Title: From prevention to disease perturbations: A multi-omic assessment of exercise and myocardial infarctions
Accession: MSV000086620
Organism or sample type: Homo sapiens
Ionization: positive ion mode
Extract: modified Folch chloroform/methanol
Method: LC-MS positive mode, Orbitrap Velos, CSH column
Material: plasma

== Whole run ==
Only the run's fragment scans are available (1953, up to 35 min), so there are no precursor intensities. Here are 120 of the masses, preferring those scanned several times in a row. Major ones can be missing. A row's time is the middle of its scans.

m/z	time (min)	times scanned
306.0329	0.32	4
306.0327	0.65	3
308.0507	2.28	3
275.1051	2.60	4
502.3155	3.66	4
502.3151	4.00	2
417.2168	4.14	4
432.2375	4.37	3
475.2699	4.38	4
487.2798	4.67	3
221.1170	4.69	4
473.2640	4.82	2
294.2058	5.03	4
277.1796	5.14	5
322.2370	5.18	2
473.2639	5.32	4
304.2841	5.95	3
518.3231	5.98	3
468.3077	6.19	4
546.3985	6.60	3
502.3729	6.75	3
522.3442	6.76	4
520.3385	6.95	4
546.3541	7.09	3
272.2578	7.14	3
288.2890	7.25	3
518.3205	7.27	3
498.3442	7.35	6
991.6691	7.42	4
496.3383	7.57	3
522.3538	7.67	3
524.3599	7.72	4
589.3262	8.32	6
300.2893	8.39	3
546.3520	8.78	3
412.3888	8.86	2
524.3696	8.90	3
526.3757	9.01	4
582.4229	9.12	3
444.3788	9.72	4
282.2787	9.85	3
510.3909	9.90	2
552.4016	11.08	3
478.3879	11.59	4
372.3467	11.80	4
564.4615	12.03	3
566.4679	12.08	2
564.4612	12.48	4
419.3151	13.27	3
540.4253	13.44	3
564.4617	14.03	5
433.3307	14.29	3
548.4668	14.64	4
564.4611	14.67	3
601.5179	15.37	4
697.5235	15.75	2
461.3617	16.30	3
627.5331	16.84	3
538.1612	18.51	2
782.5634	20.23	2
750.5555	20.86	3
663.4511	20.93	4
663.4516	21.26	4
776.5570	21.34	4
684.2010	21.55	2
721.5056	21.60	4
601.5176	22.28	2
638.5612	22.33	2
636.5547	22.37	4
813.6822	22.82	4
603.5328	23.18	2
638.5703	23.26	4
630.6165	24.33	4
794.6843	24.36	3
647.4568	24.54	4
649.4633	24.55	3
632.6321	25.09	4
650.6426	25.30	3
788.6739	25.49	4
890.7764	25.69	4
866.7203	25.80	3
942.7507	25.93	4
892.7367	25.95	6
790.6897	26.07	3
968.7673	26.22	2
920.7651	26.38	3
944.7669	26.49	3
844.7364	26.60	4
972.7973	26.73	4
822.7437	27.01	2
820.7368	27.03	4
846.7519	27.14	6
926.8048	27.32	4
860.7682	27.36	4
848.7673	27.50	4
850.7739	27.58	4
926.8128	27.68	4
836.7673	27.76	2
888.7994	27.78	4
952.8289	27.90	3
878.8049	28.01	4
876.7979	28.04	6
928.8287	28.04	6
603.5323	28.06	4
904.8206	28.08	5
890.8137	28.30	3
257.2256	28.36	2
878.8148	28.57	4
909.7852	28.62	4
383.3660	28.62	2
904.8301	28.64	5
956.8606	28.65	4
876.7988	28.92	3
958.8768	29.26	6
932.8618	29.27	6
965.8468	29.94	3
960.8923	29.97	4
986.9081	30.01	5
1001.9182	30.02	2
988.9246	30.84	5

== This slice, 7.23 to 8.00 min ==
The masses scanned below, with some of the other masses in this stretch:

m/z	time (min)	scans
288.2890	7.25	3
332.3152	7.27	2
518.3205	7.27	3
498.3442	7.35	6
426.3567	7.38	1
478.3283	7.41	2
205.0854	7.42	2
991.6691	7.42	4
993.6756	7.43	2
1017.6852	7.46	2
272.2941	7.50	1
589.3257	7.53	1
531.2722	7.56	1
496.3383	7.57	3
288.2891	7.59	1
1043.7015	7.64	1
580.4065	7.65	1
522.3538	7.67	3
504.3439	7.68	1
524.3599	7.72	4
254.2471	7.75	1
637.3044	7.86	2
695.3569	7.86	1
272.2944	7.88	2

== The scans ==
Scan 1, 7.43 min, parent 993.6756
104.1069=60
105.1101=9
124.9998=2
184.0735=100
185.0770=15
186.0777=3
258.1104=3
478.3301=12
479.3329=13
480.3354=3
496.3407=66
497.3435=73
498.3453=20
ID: Tentative composition C48H101N2O14P2+. The selected precursor is its M+2 isotope peak.

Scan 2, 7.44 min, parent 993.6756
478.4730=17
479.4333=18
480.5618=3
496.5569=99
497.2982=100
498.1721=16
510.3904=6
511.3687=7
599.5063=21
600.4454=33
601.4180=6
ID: The ion is C48H101N2O14P2+. The selected precursor is its M+2 isotope peak.

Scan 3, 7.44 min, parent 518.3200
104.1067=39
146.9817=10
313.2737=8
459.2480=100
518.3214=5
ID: Probably LPC 16:0, C24H50NO7P, as [M+Na]+.
Peak assignments: 104.1067 C5H14NO+ | 146.9817 C2H5NaO4P+ | 313.2737 C19H37O3+ | 459.2480 C21H41NaO7P+ (loss of C3H9N) | 518.3214 C24H50NNaO7P+ (precursor)

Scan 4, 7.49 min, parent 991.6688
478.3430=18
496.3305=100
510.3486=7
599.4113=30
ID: The ion is C48H101N2O14P2+. A better scan would help confirm this.
Peak assignments: 478.3430 C28H49NO3P+ | 496.3305 C24H52NO5P2+ | 599.4113 C28H59N2O11+

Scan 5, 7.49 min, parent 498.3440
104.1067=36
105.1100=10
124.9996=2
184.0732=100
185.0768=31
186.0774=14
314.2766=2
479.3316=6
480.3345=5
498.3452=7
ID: Tentative composition C24H51NO7P+. The selected precursor is its M+2 isotope peak.

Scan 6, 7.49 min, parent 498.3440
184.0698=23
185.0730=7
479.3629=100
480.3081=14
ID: Tentative composition C24H51NO7P+. The selected precursor is its M+2 isotope peak.

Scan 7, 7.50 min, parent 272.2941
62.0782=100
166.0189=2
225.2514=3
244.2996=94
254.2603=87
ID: Tentative composition C17H38NO+.

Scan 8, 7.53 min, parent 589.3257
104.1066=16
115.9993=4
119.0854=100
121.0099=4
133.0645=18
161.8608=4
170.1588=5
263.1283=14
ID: Low-mass fragments fit 119.0854 C9H11+, 104.1066 C5H14NO+. Commonly read as 104.1066 (choline), though other structures fit. Ranked ion formulas (unconfirmed): C35H45N2O6+ 0.17. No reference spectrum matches.

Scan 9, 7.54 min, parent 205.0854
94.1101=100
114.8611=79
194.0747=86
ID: Tentative composition C12H13O3+.

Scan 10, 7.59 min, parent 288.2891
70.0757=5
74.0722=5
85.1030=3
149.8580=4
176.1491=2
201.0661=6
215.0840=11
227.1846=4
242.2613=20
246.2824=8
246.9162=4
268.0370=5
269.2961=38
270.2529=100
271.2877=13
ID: Tentative composition C17H38NO2+.

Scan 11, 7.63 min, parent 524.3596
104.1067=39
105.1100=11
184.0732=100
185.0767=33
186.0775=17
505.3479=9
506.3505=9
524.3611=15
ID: Tentative composition C26H53NO7P+. The selected precursor is its M+2 isotope peak.

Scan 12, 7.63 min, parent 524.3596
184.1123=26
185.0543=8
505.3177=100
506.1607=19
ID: Tentative composition C26H53NO7P+. The selected precursor is its M+2 isotope peak.

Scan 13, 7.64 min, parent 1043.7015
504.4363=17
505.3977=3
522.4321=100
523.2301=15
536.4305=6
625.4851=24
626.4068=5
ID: Tentative composition C52H105N2O14P2+. A better scan would help confirm this. Some main peaks are unassigned, so the spectrum may be mixed.

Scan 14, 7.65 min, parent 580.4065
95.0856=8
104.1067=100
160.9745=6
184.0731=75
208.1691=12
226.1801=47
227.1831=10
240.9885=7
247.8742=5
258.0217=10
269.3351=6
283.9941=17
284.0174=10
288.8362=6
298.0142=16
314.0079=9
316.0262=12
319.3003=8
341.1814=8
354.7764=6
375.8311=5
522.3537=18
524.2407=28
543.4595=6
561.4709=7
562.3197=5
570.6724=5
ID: Tentative composition C28H59N3O7P+. A better scan would help confirm this.
Peak assignments: 95.0856 C7H11+ | 104.1067 C5H14NO+ | 160.9745 C3H2N2O4P+ | 184.0731 C5H15NO4P+ | 208.1691 C13H22NO+ | 226.1801 C13H24NO2+ | 319.3003 C22H39O+ | 522.3537 C26H53NO7P+ (loss of C2H6N2)

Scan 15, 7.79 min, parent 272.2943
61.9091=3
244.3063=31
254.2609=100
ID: Tentative composition C17H38NO+.

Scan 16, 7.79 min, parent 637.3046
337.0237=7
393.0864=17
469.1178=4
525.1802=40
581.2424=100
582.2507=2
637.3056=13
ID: Mass differences fit C4H8 to 581.2424. Ranked ion formulas (unconfirmed): C29H49O15+ 0.88. Top candidate: [M+H]+ of C29H48O15. If C29H49O15+: assigned product ions: 581.2424 C25H41O15+, 525.1802 C21H33O15+, 469.1178 C17H25O15+, 393.0864 C11H21O15+. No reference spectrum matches.

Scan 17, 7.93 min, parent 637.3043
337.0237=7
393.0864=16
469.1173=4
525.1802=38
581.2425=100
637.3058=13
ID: Mass differences fit C4H8 to 581.2425. Ranked ion formulas (unconfirmed): C29H49O15+ 0.87. Top candidate: [M+H]+ of C29H48O15. If C29H49O15+: fragments: 581.2425 C25H41O15+, 525.1802 C21H33O15+, 469.1173 C17H25O15+, 393.0864 C11H21O15+. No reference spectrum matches.

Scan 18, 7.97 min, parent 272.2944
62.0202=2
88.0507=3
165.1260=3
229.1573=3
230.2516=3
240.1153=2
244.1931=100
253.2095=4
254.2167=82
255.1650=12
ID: Tentative composition C17H38NO+. A better scan would help confirm this. Some main peaks are unassigned, so the spectrum may be mixed.

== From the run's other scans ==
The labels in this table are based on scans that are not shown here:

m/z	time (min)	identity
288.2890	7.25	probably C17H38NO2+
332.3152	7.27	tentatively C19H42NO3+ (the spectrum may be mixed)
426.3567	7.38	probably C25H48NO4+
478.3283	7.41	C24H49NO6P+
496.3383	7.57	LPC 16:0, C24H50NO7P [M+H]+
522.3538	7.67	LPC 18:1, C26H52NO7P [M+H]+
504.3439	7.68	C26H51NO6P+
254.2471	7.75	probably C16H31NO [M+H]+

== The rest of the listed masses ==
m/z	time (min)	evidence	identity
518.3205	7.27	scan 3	likely LPC 16:0, C24H50NO7P [M+Na]+
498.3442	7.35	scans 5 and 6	perhaps an isotope peak of C24H51NO7P+
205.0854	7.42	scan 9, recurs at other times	tentatively C12H13O3+ (perhaps background, or a peak's tail)
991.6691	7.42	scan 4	probably C48H101N2O14P2+
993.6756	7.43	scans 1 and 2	perhaps an isotope peak of C48H101N2O14P2+
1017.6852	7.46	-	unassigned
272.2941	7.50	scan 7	tentatively C17H38NO+
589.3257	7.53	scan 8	unassigned
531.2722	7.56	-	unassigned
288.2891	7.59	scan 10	tentatively C17H38NO2+
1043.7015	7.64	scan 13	tentatively C52H105N2O14P2+ (the spectrum may be mixed)
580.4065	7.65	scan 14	tentatively C28H59N3O7P+
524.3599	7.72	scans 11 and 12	perhaps an isotope peak of C26H53NO7P+
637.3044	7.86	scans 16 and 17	unassigned
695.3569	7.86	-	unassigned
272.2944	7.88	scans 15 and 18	tentatively C17H38NO+